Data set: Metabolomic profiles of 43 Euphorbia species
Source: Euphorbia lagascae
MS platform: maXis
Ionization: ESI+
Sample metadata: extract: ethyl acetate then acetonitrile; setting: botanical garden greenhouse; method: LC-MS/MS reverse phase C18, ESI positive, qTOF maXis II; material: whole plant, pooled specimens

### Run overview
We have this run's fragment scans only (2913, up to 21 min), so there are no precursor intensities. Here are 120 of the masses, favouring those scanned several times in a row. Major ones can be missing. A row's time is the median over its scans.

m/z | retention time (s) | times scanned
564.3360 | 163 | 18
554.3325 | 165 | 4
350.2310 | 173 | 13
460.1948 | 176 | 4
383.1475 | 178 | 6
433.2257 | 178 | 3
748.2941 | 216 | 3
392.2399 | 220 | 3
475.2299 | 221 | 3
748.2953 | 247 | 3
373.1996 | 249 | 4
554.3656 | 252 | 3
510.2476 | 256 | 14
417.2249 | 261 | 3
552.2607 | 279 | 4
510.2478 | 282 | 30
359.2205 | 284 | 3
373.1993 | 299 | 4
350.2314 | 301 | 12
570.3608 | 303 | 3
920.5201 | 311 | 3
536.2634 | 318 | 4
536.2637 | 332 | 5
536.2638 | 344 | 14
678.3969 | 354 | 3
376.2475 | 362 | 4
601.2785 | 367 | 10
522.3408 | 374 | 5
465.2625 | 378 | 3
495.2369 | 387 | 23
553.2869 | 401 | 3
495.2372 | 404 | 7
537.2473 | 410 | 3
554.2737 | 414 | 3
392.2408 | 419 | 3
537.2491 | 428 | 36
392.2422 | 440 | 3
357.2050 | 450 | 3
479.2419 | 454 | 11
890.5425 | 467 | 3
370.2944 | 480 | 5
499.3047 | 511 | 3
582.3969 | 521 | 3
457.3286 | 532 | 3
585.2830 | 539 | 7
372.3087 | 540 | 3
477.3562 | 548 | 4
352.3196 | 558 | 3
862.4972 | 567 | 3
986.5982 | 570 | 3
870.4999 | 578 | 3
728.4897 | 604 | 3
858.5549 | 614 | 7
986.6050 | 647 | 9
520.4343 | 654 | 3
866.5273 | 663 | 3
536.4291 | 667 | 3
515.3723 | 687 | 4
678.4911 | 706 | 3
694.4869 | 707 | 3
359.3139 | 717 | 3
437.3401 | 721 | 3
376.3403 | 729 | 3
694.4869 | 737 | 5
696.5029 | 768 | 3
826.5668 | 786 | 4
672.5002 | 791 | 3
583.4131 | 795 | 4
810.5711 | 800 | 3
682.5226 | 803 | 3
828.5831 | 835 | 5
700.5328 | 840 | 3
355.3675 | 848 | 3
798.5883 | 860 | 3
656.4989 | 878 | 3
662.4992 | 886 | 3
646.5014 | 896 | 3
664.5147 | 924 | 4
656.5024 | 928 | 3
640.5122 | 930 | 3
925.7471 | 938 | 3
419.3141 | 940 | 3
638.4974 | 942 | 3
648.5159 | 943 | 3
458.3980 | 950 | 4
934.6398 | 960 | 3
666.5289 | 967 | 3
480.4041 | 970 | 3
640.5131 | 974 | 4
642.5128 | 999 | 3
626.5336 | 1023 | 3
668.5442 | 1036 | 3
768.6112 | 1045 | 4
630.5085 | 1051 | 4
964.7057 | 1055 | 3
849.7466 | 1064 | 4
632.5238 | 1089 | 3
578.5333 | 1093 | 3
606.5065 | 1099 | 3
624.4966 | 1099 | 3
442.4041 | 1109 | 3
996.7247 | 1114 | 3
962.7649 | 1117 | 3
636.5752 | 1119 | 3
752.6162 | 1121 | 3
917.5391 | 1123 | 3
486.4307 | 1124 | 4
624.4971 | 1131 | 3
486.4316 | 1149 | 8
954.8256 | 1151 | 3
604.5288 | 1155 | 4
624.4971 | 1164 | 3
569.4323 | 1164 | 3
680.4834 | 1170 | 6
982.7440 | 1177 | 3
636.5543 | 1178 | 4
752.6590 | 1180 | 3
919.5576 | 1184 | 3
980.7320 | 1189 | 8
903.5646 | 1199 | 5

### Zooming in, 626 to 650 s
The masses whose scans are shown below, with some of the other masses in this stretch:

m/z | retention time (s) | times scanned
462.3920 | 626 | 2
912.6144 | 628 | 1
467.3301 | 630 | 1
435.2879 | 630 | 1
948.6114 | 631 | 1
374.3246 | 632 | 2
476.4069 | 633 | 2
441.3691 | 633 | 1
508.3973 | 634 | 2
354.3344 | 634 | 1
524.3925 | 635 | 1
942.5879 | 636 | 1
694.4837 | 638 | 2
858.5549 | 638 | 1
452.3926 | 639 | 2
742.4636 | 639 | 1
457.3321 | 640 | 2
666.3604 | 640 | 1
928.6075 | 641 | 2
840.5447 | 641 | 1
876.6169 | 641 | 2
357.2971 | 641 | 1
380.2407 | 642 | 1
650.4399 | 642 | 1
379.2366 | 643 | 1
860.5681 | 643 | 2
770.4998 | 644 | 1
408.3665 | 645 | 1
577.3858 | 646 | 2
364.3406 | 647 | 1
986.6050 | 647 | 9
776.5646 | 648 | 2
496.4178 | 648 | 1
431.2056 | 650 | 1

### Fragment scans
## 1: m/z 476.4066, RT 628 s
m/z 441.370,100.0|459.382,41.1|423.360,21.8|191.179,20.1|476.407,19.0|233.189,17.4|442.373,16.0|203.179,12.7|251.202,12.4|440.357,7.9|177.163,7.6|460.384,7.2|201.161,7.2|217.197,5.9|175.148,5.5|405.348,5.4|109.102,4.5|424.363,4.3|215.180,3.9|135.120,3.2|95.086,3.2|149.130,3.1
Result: C30H54NO3+; most likely C30H50O3 as [M+NH4]+. No structure assigned. Confidence 0.99.
Annotated peaks: 177.163 C13H21+; 191.179 C14H23+; 201.161 C15H21+; 233.189 C16H25O+; 405.348 C30H45+; 423.360 C30H47O+ (2 H2O + NH3 lost); 441.370 C30H49O2+ (H2O + NH3 lost); 459.382 C30H51O3+ (NH3 lost); 476.407 C30H54NO3+ precursor

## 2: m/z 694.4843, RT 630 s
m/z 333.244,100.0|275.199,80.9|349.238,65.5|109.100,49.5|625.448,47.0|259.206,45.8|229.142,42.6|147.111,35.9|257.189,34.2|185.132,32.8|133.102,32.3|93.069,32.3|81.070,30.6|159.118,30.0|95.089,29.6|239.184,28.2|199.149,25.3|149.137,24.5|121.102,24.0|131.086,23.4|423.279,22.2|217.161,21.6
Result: Small ions: 109.100 C8H13+, 93.069 C7H9+.

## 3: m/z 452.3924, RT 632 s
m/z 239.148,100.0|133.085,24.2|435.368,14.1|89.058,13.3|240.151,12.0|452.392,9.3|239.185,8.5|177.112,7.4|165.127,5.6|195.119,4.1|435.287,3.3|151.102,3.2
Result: [M+NH4]+ of C24H50O6; a weak lead is CCCCCCCCCCCCCCOCCOCCOCCOCCOCCO or something close to it. Confidence 0.50.
Annotated peaks: 165.127 C11H17O+; 239.148 C10H23O6+; 452.392 C24H54NO6+ precursor
Chance of each structure for C24H50O6 [M+NH4]+: CCCCCCCCCCCCCCOCCOCCOCCOCCOCCO (43%); CCCCCCCCCCCCC(C)OCCOCCOCCOCCOCCO (in silico) (5%); something else (52%)

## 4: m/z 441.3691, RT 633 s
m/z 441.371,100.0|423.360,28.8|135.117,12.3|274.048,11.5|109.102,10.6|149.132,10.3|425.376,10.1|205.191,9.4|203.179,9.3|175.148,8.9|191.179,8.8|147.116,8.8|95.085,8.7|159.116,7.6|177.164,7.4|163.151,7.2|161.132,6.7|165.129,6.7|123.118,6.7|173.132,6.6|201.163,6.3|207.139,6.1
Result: Composition C30H49O2+; not identified further.

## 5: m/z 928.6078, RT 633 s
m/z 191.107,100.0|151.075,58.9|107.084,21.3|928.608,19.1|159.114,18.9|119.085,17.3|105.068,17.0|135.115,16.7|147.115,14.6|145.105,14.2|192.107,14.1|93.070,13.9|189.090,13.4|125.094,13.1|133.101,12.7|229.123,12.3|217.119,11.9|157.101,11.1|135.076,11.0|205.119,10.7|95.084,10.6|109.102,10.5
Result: Small ions: 157.101 C12H13+, 119.085 C9H11+, 107.084 C8H11+, 93.070 C7H9+.

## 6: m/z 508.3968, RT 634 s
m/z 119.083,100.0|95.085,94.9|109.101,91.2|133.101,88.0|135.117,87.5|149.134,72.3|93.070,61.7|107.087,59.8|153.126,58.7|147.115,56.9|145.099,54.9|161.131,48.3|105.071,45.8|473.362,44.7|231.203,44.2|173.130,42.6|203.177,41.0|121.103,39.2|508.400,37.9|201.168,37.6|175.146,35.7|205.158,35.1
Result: Best ion formula, uncertain: C30H54NO5+.

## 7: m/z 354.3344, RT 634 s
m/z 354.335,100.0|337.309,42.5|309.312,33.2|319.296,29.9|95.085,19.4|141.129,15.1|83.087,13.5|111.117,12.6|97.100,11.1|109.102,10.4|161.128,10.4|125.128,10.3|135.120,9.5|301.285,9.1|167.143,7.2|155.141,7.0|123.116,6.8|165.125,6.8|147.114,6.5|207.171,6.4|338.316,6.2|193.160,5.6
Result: Composition C22H44NO2+; not identified further. Confidence 0.91.
Annotated peaks: 95.085 C7H11+; 97.100 C7H13+; 111.117 C8H15+; 123.116 C9H15+; 155.141 C10H19O+ (C12H25NO lost); 301.285 C22H37+ (2 H2O + NH3 lost); 309.312 C21H41O+ (CH3NO lost); 319.296 C22H39O+ (H2O + NH3 lost); 337.309 C22H41O2+ (NH3 lost); 354.335 C22H44NO2+ precursor

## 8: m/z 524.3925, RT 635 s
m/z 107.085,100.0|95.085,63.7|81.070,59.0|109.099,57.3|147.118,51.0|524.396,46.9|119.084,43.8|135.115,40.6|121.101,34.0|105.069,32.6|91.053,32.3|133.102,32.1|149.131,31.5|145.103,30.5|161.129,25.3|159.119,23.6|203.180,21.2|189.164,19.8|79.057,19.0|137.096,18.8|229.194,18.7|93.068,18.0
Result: Best ion formula, uncertain: C30H54NO6+. Confidence 0.85.
Annotated peaks: 81.070 C6H9+; 91.053 C7H7+; 93.068 C7H9+; 95.085 C7H11+; 105.069 C8H9+; 107.085 C8H11+; 109.099 C8H13+; 119.084 C9H11+; 229.194 C17H25+; 524.396 C30H54NO6+ precursor

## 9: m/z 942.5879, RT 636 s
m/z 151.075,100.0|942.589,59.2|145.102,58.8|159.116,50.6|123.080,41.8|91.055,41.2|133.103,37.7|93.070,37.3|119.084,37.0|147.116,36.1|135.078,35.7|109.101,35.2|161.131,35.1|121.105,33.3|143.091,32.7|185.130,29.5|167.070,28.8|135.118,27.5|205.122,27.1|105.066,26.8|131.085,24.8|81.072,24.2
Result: Small ions: 159.116 C12H15+, 151.075 C9H11O2+, 143.091 C5H11N4O+, 131.085 C10H11+, 123.080 C8H11O+, 119.084 C9H11+, 109.101 C8H13+.

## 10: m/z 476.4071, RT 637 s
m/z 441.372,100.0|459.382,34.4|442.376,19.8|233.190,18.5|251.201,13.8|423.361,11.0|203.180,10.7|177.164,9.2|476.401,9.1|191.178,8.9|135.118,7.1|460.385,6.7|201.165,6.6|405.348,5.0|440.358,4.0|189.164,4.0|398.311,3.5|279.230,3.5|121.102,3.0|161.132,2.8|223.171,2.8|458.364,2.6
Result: Best ion formula, uncertain: C30H54NO3+. A better scan would help confirm this.

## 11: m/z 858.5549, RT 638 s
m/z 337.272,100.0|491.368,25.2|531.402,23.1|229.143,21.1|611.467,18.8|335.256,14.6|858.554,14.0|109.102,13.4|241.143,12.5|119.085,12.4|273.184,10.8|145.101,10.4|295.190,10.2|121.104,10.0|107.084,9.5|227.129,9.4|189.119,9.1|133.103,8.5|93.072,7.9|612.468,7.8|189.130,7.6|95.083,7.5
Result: Small ions: 145.101 C11H13+, 119.085 C9H11+.

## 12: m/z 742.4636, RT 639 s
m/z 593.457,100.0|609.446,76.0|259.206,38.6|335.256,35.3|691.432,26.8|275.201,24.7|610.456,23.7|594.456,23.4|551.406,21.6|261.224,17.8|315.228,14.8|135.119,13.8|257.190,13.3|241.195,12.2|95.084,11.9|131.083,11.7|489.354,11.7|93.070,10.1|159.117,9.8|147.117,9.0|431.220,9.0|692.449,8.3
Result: Small ions: 95.084 C7H11+.

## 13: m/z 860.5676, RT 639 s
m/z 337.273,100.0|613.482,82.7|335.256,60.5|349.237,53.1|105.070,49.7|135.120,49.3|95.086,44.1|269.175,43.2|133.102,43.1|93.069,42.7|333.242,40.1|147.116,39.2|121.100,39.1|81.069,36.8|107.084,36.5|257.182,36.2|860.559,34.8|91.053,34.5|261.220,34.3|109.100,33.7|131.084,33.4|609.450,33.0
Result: Small ions: 131.084 C10H11+, 109.100 C8H13+, 107.084 C8H11+, 105.070 C8H9+, 95.086 C7H11+, 93.069 C7H9+, 91.053 C7H7+, 81.069 C6H9+. Possible markers: 91.053 (benzyl or tropylium).

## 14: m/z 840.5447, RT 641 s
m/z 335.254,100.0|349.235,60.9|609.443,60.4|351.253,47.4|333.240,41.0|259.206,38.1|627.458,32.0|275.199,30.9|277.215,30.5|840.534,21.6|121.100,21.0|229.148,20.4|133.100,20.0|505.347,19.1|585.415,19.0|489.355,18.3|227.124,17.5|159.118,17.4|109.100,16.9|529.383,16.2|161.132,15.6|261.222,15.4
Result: Small ions: 109.100 C8H13+.

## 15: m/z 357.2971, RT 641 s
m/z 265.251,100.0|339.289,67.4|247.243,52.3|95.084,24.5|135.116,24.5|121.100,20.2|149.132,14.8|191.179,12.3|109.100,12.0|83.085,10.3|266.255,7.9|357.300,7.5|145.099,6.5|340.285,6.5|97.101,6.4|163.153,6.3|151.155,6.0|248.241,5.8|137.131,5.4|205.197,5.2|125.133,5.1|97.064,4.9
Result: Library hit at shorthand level: MG 18:1 | C21H40O4 | [M+H]+. Double-bond position and branching are not determined.
Annotated peaks: 83.085 C6H11+; 97.064 C6H9O+; 97.101 C7H13+; 109.100 C8H13+; 137.131 C10H17+; 191.179 C14H23+; 265.251 C18H33O+ (C3H8O3 lost); 357.300 C21H41O4+ precursor

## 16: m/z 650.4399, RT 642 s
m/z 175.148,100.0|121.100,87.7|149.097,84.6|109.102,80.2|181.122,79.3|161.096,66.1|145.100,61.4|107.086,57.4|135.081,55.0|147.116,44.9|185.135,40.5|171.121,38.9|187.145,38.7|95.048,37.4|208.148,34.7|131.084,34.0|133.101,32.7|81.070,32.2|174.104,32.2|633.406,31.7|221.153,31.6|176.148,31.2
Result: Best ion formula, uncertain: C40H60NO6+.

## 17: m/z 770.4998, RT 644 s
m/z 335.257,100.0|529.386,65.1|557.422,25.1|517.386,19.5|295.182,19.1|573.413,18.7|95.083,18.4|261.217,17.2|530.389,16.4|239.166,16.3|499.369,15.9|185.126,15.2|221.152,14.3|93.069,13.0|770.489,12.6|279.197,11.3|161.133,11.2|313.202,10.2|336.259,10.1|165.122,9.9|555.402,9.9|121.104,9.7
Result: Small ions: 165.122 C6H17N2O3+, 93.069 C7H9+.

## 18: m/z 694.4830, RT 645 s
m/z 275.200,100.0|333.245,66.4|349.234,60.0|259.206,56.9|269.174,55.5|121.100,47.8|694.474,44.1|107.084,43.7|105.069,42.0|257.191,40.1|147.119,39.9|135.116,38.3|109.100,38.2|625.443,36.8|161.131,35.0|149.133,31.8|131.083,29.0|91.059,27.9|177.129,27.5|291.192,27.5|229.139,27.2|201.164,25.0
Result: Small ions: 109.100 C8H13+, 105.069 C8H9+.

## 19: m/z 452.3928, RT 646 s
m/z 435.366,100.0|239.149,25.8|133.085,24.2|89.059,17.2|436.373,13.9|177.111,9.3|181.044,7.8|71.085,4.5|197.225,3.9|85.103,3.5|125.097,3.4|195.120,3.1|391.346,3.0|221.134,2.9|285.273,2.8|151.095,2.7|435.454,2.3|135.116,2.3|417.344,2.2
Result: [M+NH4]+ of C24H50O6; a weak lead is CCCCCCCCCCCCCCOCCOCCOCCOCCOCCO or something close to it. Confidence 0.64.
Annotated peaks: 71.085 C5H11+; 435.366 C24H51O6+ (NH3 lost)

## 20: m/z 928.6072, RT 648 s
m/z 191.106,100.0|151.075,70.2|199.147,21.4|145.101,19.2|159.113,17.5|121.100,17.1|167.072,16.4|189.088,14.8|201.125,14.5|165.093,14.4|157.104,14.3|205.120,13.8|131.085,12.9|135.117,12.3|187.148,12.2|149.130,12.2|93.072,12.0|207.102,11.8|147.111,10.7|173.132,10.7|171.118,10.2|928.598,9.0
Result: Small ions: 145.101 C11H13+, 131.085 C10H11+.

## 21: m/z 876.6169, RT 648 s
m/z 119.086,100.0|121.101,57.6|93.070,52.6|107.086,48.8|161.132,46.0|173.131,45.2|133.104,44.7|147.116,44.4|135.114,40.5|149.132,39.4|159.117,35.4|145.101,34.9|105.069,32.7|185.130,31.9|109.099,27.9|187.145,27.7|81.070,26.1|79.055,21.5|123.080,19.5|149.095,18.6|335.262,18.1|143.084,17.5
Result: Small ions: 173.131 C13H17+, 143.084 C11H11+, 119.086 C9H11+, 109.099 C8H13+, 105.069 C8H9+, 93.070 C7H9+.

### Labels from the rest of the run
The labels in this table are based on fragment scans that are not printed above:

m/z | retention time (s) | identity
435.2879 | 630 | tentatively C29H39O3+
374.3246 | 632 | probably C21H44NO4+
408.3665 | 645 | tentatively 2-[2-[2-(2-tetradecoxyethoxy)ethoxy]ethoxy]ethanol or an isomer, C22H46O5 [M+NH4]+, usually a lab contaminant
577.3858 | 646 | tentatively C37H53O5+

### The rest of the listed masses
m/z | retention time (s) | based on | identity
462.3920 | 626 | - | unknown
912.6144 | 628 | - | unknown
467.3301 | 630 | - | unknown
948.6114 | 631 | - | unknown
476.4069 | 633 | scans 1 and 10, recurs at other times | probably C30H50O3 [M+NH4]+ (perhaps background, or a peak's tail)
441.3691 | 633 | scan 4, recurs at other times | probably C30H49O2+ (perhaps background, or a peak's tail)
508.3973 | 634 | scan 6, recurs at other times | tentatively C30H54NO5+ (perhaps background, or a peak's tail)
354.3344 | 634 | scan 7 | C22H44NO2+
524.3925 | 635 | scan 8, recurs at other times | tentatively C30H54NO6+ (perhaps background, or a peak's tail)
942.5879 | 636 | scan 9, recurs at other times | unknown (perhaps background, or a peak's tail)
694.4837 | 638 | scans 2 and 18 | unknown
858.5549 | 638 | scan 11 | unknown
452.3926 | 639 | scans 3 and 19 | tentatively CCCCCCCCCCCCCCOCCOCCOCCOCCOCCO or an isomer, C24H50O6 [M+NH4]+, usually a lab contaminant
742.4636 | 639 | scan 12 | unknown
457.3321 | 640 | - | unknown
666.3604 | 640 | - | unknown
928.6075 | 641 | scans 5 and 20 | unknown
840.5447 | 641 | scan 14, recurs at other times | unknown (perhaps background, or a peak's tail)
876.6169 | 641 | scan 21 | unknown
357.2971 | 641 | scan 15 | putatively MG 18:1, C21H40O4 [M+H]+
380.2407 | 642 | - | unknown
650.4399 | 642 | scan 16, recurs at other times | tentatively C40H60NO6+ (perhaps background, or a peak's tail)
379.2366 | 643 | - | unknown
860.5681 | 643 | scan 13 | unknown
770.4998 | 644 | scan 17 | unknown
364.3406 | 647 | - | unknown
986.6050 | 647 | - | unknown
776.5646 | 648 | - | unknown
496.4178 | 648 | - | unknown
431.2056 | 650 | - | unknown